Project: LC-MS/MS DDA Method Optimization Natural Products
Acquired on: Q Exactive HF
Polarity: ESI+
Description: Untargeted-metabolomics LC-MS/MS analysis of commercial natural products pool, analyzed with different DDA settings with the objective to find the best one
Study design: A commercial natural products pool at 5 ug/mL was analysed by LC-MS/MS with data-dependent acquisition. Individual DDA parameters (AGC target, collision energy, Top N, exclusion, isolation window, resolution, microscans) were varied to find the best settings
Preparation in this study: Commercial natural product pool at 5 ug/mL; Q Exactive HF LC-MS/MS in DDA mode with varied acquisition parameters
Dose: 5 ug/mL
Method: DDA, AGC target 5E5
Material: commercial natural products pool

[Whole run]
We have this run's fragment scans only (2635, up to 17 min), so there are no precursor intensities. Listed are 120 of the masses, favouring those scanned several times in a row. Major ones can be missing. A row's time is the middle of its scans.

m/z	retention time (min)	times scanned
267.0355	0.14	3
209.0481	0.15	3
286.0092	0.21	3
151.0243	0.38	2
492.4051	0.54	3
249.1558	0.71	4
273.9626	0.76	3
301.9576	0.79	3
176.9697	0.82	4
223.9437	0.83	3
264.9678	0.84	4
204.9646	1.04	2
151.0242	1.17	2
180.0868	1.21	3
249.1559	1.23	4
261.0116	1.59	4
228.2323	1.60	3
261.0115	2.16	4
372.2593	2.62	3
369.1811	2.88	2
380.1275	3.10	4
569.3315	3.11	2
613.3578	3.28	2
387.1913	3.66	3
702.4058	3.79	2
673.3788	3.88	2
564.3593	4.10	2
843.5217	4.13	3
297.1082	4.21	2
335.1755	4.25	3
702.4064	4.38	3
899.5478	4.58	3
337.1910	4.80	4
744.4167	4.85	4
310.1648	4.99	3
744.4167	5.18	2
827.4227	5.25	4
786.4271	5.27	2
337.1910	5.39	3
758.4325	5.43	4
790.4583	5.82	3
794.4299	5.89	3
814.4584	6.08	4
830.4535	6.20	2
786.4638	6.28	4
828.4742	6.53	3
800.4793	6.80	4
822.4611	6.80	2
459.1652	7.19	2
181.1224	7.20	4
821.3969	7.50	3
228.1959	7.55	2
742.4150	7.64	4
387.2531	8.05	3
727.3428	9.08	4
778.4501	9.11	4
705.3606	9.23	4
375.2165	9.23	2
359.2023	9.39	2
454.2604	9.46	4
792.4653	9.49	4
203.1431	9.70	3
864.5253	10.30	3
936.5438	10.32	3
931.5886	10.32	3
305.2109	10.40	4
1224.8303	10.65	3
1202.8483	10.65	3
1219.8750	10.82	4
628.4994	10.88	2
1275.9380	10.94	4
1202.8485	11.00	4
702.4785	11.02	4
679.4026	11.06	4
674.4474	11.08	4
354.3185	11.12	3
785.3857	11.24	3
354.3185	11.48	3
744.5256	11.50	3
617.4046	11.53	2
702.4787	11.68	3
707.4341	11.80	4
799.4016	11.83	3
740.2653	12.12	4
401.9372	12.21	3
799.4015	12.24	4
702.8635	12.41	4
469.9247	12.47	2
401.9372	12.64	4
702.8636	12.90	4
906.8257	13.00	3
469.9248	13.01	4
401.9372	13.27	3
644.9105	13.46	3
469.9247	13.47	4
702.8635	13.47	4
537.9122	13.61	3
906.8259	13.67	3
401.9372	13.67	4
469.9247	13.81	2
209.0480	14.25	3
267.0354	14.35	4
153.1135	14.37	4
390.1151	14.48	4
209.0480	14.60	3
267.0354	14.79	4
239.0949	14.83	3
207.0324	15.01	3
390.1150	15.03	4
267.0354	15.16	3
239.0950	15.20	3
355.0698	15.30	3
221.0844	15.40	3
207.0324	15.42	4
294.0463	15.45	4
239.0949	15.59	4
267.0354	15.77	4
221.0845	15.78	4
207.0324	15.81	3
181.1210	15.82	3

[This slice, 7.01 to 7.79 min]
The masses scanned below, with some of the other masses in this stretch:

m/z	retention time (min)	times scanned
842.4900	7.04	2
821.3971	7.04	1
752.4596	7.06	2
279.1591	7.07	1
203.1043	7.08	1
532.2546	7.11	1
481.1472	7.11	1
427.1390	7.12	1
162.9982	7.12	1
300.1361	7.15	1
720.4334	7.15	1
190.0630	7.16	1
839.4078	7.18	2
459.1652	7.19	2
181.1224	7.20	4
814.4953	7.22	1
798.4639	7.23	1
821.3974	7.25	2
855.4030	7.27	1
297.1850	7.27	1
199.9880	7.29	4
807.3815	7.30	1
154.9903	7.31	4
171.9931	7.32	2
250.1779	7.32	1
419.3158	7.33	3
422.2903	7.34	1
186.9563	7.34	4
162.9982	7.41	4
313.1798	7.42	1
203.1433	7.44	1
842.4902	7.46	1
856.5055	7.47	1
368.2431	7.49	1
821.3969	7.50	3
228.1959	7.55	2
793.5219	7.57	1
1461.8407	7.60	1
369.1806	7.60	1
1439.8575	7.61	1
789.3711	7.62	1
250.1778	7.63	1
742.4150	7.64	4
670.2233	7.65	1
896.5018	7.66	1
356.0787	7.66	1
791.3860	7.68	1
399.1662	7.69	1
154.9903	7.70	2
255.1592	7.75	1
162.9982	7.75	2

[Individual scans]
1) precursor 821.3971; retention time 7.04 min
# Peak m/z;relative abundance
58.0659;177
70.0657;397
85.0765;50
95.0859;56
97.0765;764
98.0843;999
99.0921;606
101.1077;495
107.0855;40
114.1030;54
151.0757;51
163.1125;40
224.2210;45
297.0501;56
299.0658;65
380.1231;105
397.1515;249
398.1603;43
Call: [M+H]+ of C43H56N4O12; best candidate, uncertain: COC1C=COC2(C)Oc3c(C)c(O)c4c(c3C2=O)C(=O)C(C=NN2CCN(C)CC2)=C(NC(=O)C(C)=CC=CC(C)C(O)C(C)C(O)C(C)C(OC(C)=O)C1C)C4=O. Likely class: Naphthofurans.
Chance of each structure for C43H56N4O12 [M+H]+:
- COC1C=COC2(C)Oc3c(C)c(O)c4c(c3C2=O)C(=O)C(C=NN2CCN(C)CC2)=C(NC(=O)C(C)=CC=CC(C)C(O)C(C)C(O)C(C)C(OC(C)=O)C1C)C4=O 0.65
- none of these 0.35
Peak assignments:
- m/z 58.0659 C3H8N+
- m/z 70.0657 C4H8N+
- m/z 85.0765 C4H9N2+
- m/z 95.0859 C7H11+
- m/z 97.0765 C5H9N2+
- m/z 99.0921 C5H11N2+
- m/z 101.1077 C5H13N2+
- m/z 107.0855 C8H11+
- m/z 114.1030 C5H12N3+
- m/z 151.0757 C9H11O2+
- m/z 297.0501 C15H9N2O5+
- m/z 299.0658 C15H11N2O5+
- m/z 380.1231 C17H20N2O8+•
- m/z 397.1515 C20H21N4O5+
- m/z 398.1603 C22H24NO6+

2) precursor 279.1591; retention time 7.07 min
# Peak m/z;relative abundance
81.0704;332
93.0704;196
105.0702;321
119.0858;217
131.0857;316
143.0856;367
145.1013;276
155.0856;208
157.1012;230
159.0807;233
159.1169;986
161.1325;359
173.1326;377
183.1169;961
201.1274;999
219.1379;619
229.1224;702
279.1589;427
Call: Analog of Burrodin (C=C1C(=O)OC2CC(C)C3C(O)CC(=O)C3(C)CC12); mass difference +14.0157, +CH2. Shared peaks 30, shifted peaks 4. That gives C16H22O4 ([M+H]+). Probably one more CH2 (methylated form or homolog); the site is not known. The link is tentative.
Peak assignments:
- m/z 81.0704 C6H9+
- m/z 93.0704 C7H9+
- m/z 105.0702 C8H9+
- m/z 119.0858 C9H11+
- m/z 131.0857 C10H11+
- m/z 143.0856 C11H11+
- m/z 145.1013 C11H13+
- m/z 157.1012 C12H13+
- m/z 159.0807 C11H11O+
- m/z 159.1169 C12H15+
- m/z 161.1325 C12H17+
- m/z 173.1326 C13H17+
- m/z 183.1169 C14H15+
- m/z 201.1274 C14H17O+ (loss of C2H6O3)
- m/z 219.1379 C14H19O2+ (loss of C2H4O2)
- m/z 229.1224 C15H17O2+
- m/z 279.1589 C16H23O4+ precursor

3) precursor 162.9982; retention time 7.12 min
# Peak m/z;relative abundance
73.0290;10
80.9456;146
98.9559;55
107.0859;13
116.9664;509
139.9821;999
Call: Likely inorganic or metal-containing ion.

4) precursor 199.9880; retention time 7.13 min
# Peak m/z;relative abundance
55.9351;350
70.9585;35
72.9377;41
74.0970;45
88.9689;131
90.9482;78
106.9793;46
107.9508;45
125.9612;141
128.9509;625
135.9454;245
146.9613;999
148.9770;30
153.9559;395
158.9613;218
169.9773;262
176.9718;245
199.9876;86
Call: Likely inorganic or metal-containing ion.

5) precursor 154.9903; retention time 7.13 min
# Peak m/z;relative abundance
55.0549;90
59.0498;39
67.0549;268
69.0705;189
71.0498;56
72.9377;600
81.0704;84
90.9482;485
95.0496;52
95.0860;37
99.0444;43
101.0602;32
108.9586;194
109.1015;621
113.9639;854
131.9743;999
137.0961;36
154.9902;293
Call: Probably not a sample metabolite as such: iron adduct ion, FeC4H7N2O+.

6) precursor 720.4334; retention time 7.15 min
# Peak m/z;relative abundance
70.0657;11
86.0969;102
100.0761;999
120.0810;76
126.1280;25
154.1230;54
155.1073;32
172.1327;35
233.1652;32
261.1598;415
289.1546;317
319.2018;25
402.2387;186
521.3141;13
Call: Likely Carfilzomib, CC(C)CC(NC(=O)C(CCc1ccccc1)NC(=O)CN1CCOCC1)C(=O)NC(Cc1ccccc1)C(=O)NC(CC(C)C)C(=O)C1(C)CO1 or a close isomer (C40H57N5O7, [M+H]+). Likely class: Polypeptides.
Peak assignments:
- m/z 86.0969 C5H12N+
- m/z 100.0761 C5H10NO+
- m/z 120.0810 C8H10N+
- m/z 154.1230 C9H16NO+
- m/z 261.1598 C15H21N2O2+
- m/z 289.1546 C16H21N2O3+
- m/z 402.2387 C22H32N3O4+

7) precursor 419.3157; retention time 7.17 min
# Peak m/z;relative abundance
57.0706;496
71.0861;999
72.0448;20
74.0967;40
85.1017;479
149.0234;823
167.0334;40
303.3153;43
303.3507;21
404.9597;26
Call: Likely formula C26H42O4 ([M+H]+, ion C26H43O4+). Likely class: Benzene and substituted derivatives.
Peak assignments:
- m/z 57.0706 C4H9+
- m/z 71.0861 C5H11+
- m/z 85.1017 C6H13+
- m/z 149.0234 C8H5O3+
- m/z 167.0334 C8H7O4+

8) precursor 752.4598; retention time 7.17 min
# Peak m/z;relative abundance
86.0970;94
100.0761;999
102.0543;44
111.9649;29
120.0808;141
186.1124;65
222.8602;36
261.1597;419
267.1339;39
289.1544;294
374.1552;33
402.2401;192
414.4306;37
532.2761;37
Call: Tentatively CC(C)CC(NC(=O)C(Cc1ccccc1)NC(=O)C(CC(C)(C)C)NC(=O)C(CCc1ccccc1)NC(=O)CN1CCOCC1)C(=O)C(C)(O)CO or a related isomer (C41H61N5O8, [M+H]+). Likely class: Carboxylic acids and derivatives.
Peak assignments:
- m/z 86.0970 C5H12N+
- m/z 100.0761 C5H10NO+
- m/z 102.0543 C4H8NO2+
- m/z 120.0808 C8H10N+
- m/z 186.1124 C9H16NO3+
- m/z 261.1597 C15H21N2O2+
- m/z 289.1544 C16H21N2O3+
- m/z 402.2401 C22H32N3O4+

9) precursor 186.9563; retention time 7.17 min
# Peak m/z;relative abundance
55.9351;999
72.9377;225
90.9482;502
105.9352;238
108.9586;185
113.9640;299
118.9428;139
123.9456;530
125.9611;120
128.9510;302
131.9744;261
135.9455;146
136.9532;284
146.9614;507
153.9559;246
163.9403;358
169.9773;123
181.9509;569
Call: Likely inorganic or metal-containing ion.

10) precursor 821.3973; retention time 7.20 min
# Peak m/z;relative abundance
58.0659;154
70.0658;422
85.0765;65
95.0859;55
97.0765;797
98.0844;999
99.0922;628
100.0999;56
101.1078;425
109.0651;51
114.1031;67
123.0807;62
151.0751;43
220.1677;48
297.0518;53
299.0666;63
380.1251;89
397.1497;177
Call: [M+H]+ of C43H56N4O12; best candidate, uncertain: COC1C=COC2(C)Oc3c(C)c(O)c4c(c3C2=O)C(=O)C(C=NN2CCN(C)CC2)=C(NC(=O)C(C)=CC=CC(C)C(O)C(C)C(O)C(C)C(OC(C)=O)C1C)C4=O. Likely class: Naphthofurans.
Chance of each structure for C43H56N4O12 [M+H]+:
- COC1C=COC2(C)Oc3c(C)c(O)c4c(c3C2=O)C(=O)C(C=NN2CCN(C)CC2)=C(NC(=O)C(C)=CC=CC(C)C(O)C(C)C(O)C(C)C(OC(C)=O)C1C)C4=O 0.65
- none of these 0.35
Peak assignments:
- m/z 58.0659 C3H8N+
- m/z 70.0658 C4H8N+
- m/z 85.0765 C4H9N2+
- m/z 95.0859 C7H11+
- m/z 97.0765 C5H9N2+
- m/z 99.0922 C5H11N2+
- m/z 101.1078 C5H13N2+
- m/z 109.0651 C7H9O+
- m/z 114.1031 C5H12N3+
- m/z 123.0807 C8H11O+
- m/z 151.0751 C9H11O2+
- m/z 297.0518 C15H9N2O5+
- m/z 299.0666 C15H11N2O5+
- m/z 380.1251 C20H18N3O5+
- m/z 397.1497 C19H25O9+

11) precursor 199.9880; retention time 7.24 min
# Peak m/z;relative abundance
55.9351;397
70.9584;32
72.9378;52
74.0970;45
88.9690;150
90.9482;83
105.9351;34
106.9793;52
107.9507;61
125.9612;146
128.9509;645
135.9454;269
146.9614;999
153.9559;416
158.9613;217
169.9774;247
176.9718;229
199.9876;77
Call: Likely inorganic or metal-containing ion.

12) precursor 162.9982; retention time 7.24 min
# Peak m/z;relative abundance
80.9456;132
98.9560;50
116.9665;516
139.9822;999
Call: Likely inorganic or metal-containing ion.

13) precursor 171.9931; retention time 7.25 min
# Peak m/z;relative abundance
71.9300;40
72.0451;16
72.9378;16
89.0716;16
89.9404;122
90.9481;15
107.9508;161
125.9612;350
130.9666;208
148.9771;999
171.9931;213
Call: Likely inorganic or metal-containing ion.

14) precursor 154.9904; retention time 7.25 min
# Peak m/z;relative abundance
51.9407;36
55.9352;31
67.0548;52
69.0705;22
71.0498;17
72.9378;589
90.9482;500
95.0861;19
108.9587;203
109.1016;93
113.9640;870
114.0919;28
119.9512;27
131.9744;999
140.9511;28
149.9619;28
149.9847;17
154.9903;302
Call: Likely inorganic or metal-containing ion.

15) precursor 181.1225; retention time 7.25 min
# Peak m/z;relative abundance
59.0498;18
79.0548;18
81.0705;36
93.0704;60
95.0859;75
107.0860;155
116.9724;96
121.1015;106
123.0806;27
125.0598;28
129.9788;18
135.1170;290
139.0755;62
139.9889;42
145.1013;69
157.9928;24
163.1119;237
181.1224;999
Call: Likely Dihydroactinidiolide, CC1(C)CCCC2(C)OC(=O)C=C12 (C11H16O2, [M+H]+). Likely class: Benzofurans.
Chance of each structure for C11H16O2 [M+H]+:
- Dihydroactinidiolide, CC1(C)CCCC2(C)OC(=O)C=C12 0.82
- none of these 0.18
Peak assignments:
- m/z 59.0498 C3H7O+
- m/z 79.0548 C6H7+
- m/z 81.0705 C6H9+
- m/z 93.0704 C7H9+ (loss of C4H8O2)
- m/z 95.0859 C7H11+ (loss of C4H6O2)
- m/z 107.0860 C8H11+ (loss of C3H6O2)
- m/z 121.1015 C9H13+ (loss of C2H4O2)
- m/z 123.0806 C8H11O+ (loss of C3H6O)
- m/z 125.0598 C7H9O2+ (loss of C4H8)
- m/z 135.1170 C10H15+ (loss of CH2O2)
- m/z 139.0755 C8H11O2+ (loss of C3H6)
- m/z 145.1013 C11H13+ (loss of 2 H2O)
- m/z 163.1119 C11H15O+ (loss of H2O)
- m/z 181.1224 C11H17O2+ precursor

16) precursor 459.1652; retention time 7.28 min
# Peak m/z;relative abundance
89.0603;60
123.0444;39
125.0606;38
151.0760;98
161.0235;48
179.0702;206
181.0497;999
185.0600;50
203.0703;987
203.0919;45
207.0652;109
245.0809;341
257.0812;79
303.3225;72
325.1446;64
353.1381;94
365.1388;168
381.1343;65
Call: Ion formula probably C24H27O9+.
Peak assignments:
- m/z 89.0603 C4H9O2+
- m/z 151.0760 C9H11O2+
- m/z 161.0235 C9H5O3+
- m/z 179.0702 C10H11O3+
- m/z 181.0497 C9H9O4+
- m/z 185.0600 C12H9O2+
- m/z 203.0703 C12H11O3+
- m/z 203.0919 C9H15O5+
- m/z 207.0652 C11H11O4+
- m/z 245.0809 C14H13O4+
- m/z 257.0812 C15H13O4+
- m/z 325.1446 C20H21O4+
- m/z 353.1381 C21H21O5+
- m/z 365.1388 C22H21O5+ (loss of C2H6O4)
- m/z 381.1343 C22H21O6+ (loss of C2H6O3)

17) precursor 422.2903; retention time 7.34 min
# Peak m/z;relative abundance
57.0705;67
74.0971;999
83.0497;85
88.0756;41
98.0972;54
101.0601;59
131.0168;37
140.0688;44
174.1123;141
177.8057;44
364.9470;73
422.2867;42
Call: Fragments with one fitting formula: 174.1123 C8H16NO3+, 101.0601 C5H9O2+, 83.0497 C5H7O+.

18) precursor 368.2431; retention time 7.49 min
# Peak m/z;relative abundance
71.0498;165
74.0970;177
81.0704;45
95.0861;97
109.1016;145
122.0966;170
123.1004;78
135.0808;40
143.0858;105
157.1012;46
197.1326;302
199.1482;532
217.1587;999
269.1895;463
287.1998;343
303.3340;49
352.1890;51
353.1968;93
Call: Fragments with one fitting formula: 143.0858 C11H11+, 122.0966 C8H12N+, 109.1016 C8H13+, 95.0861 C7H11+, 74.0970 C4H12N+.

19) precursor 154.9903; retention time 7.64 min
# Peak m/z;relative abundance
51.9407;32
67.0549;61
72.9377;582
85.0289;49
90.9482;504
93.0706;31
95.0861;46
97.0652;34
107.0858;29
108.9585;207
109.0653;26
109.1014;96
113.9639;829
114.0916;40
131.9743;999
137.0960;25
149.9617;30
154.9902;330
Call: Likely inorganic or metal-containing ion.

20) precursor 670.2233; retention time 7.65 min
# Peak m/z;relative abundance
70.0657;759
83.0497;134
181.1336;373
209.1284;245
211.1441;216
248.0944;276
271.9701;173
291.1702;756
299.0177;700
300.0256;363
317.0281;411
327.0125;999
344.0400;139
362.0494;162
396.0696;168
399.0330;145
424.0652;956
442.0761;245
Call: Tentatively CC(C)CC1C(=O)N2CCCC2C2(O)OC(NC(=O)C3(O)C=C4c5cccc6[nH]c(Br)c(c56)CC4N(C)C3)(C(C)C)C(=O)N12 or a related isomer (C32H40BrN5O6, [M+H]+). Likely class: Ergoline and derivatives.
Chance of each structure for C32H40BrN5O6 [M+H]+:
- CC(C)CC1C(=O)N2CCCC2C2(O)OC(NC(=O)C3(O)C=C4c5cccc6[nH]c(Br)c(c56)CC4N(C)C3)(C(C)C)C(=O)N12 0.26
- CCC(C)C1C(=O)N2CCCC2C2(O)OC(NC(=O)C3(O)C=C4c5cccc6[nH]c(Br)c(c56)CC4N(C)C3)(C(C)C)C(=O)N12 (in silico) 0.06
- none of these 0.68
Peak assignments:
- m/z 70.0657 C4H8N+
- m/z 83.0497 C5H7O+
- m/z 181.1336 C10H17N2O+
- m/z 209.1284 C11H17N2O2+
- m/z 211.1441 C11H19N2O2+
- m/z 271.9701 C13H7BrNO+
- m/z 291.1702 C16H23N2O3+
- m/z 317.0281 C15H14BrN2O+
- m/z 327.0125 C16H12BrN2O+
- m/z 344.0400 C16H15BrN3O+
- m/z 362.0494 C16H17BrN3O2+
- m/z 396.0696 C17H21BrN2O4+•
- m/z 399.0330 C17H14BrN5O2+•
- m/z 424.0652 C21H19BrN3O2+
- m/z 442.0761 C21H21BrN3O3+

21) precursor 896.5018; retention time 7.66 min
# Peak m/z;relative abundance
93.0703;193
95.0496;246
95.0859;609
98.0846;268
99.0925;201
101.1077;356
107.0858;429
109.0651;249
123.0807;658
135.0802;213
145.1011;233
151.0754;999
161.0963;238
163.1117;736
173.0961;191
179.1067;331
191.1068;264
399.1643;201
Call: Fragments with one fitting formula: 163.1117 C11H15O+, 145.1011 C11H13+, 135.0802 C9H11O+, 123.0807 C8H11O+, 109.0651 C7H9O+, 107.0858 C8H11+, 101.1077 C5H13N2+, 95.0859 C7H11+, 95.0496 C6H7O+, 93.0703 C7H9+.

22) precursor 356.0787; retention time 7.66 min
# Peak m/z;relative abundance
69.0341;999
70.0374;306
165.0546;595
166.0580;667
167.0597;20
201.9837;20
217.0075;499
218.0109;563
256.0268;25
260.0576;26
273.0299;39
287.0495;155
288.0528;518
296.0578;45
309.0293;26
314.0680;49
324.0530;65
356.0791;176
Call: Likely metal adduct ion.

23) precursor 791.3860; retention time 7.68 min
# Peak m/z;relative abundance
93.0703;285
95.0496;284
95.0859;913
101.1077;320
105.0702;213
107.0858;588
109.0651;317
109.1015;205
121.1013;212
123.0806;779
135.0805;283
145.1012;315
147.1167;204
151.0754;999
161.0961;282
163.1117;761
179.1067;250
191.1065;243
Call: Tentatively COC1C=COC2(C)Oc3c(C)c(O)c4c(O)c(c5c(c4c3C2=O)=NC2(CCNCC2)N=5)NC(=O)C(C)=CC=CC(C)C(O)C(C)C(O)C(C)C(OC(C)=O)C1C or a related isomer (C42H54N4O11, [M+H]+).
Peak assignments:
- m/z 93.0703 C7H9+
- m/z 95.0496 C6H7O+
- m/z 95.0859 C7H11+
- m/z 101.1077 C5H13N2+
- m/z 105.0702 C8H9+
- m/z 107.0858 C8H11+
- m/z 109.0651 C7H9O+
- m/z 109.1015 C8H13+
- m/z 121.1013 C9H13+
- m/z 123.0806 C8H11O+
- m/z 135.0805 C9H11O+
- m/z 145.1012 C11H13+
- m/z 147.1167 C11H15+
- m/z 151.0754 C9H11O2+
- m/z 161.0961 C11H13O+
- m/z 163.1117 C11H15O+
- m/z 179.1067 C11H15O2+
- m/z 191.1065 C12H15O2+

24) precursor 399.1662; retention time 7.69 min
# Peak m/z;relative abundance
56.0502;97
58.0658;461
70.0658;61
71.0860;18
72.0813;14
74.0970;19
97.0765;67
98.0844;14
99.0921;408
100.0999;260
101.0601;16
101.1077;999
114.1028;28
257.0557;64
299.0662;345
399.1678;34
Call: Fragments with one fitting formula: 101.1077 C5H13N2+, 99.0921 C5H11N2+, 97.0765 C5H9N2+.

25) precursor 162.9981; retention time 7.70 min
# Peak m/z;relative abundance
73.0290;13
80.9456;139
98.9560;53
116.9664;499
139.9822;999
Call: Likely inorganic or metal-containing ion.

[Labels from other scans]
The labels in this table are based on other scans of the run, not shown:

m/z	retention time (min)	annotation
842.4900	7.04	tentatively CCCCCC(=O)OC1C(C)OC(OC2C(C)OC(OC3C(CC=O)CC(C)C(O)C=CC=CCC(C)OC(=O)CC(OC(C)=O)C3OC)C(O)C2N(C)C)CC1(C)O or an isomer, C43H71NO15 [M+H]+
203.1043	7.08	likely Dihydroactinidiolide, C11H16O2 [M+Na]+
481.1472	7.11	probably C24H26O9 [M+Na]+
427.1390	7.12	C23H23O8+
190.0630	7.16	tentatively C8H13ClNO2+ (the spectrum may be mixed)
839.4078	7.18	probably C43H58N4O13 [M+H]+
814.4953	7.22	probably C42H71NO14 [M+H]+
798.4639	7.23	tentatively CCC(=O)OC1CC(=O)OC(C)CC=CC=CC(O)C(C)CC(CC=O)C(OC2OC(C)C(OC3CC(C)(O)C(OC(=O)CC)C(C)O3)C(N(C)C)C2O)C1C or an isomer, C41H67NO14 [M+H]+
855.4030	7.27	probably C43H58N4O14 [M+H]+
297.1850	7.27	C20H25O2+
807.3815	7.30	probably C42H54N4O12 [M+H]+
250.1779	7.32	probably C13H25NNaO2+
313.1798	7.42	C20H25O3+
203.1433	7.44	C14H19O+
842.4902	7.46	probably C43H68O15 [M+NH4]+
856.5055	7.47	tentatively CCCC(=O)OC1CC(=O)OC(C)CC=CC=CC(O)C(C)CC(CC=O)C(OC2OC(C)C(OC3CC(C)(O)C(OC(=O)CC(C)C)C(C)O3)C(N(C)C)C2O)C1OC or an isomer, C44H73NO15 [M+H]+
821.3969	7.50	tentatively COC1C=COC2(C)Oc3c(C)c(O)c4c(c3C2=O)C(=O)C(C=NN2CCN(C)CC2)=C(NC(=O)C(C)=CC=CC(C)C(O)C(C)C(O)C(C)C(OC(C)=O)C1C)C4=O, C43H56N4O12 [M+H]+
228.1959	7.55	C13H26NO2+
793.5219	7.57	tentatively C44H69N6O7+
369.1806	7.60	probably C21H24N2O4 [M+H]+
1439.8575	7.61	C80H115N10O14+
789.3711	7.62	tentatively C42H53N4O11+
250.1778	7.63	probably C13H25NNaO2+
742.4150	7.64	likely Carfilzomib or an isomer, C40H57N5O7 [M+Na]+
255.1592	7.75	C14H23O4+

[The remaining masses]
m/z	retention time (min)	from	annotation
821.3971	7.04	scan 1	tentatively COC1C=COC2(C)Oc3c(C)c(O)c4c(c3C2=O)C(=O)C(C=NN2CCN(C)CC2)=C(NC(=O)C(C)=CC=CC(C)C(O)C(C)C(O)C(C)C(OC(C)=O)C1C)C4=O, C43H56N4O12 [M+H]+
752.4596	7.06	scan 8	tentatively CC(C)CC(NC(=O)C(Cc1ccccc1)NC(=O)C(CC(C)(C)C)NC(=O)C(CCc1ccccc1)NC(=O)CN1CCOCC1)C(=O)C(C)(O)CO or an isomer, C41H61N5O8 [M+H]+
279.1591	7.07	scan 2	probably C16H22O4 [M+H]+
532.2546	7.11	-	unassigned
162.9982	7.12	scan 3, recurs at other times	probably an inorganic or metal-containing ion (perhaps background, or a peak's tail)
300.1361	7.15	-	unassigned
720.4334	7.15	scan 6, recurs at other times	likely Carfilzomib or an isomer, C40H57N5O7 [M+H]+ (perhaps background, or a peak's tail)
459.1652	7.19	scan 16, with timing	probably [M+H]+ of the molecule that gives 481.1472 (C24H26O9)
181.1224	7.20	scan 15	likely Dihydroactinidiolide, C11H16O2 [M+H]+
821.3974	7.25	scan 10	tentatively COC1C=COC2(C)Oc3c(C)c(O)c4c(c3C2=O)C(=O)C(C=NN2CCN(C)CC2)=C(NC(=O)C(C)=CC=CC(C)C(O)C(C)C(O)C(C)C(OC(C)=O)C1C)C4=O, C43H56N4O12 [M+H]+
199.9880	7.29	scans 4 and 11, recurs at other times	probably an inorganic or metal-containing ion (perhaps background, or a peak's tail)
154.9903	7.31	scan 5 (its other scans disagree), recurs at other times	probably an iron adduct ion (perhaps background, or a peak's tail)
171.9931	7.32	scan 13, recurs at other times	probably an inorganic or metal-containing ion (perhaps background, or a peak's tail)
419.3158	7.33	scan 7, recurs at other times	probably C26H42O4 [M+H]+ (perhaps background, or a peak's tail)
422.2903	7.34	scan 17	unassigned
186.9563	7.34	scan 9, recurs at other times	probably an inorganic or metal-containing ion (perhaps background, or a peak's tail)
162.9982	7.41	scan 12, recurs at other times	probably an inorganic or metal-containing ion (perhaps background, or a peak's tail)
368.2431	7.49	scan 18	unassigned
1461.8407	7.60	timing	probably [2M+Na]+ of the molecule that gives 742.4150 (likely Carfilzomib or an isomer)
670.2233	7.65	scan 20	tentatively CC(C)CC1C(=O)N2CCCC2C2(O)OC(NC(=O)C3(O)C=C4c5cccc6[nH]c(Br)c(c56)CC4N(C)C3)(C(C)C)C(=O)N12 or an isomer, C32H40BrN5O6 [M+H]+
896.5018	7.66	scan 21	unassigned
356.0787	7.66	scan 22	probably a metal adduct ion
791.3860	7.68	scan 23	tentatively COC1C=COC2(C)Oc3c(C)c(O)c4c(O)c(c5c(c4c3C2=O)=NC2(CCNCC2)N=5)NC(=O)C(C)=CC=CC(C)C(O)C(C)C(O)C(C)C(OC(C)=O)C1C or an isomer, C42H54N4O11 [M+H]+
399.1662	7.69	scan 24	unassigned
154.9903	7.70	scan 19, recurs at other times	probably an inorganic or metal-containing ion (perhaps background, or a peak's tail)
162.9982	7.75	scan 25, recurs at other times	probably an inorganic or metal-containing ion (perhaps background, or a peak's tail)

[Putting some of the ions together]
- At 7.11 min, 2 masses probably come from one molecule, C24H26O9: 481.1472 [M+Na]+ and 459.1652 [M+H]+.
- At 7.64 min, 2 masses probably come from one molecule, likely Carfilzomib or an isomer (C40H57N5O7): 742.4150 [M+Na]+ and 1461.8407 [2M+Na]+.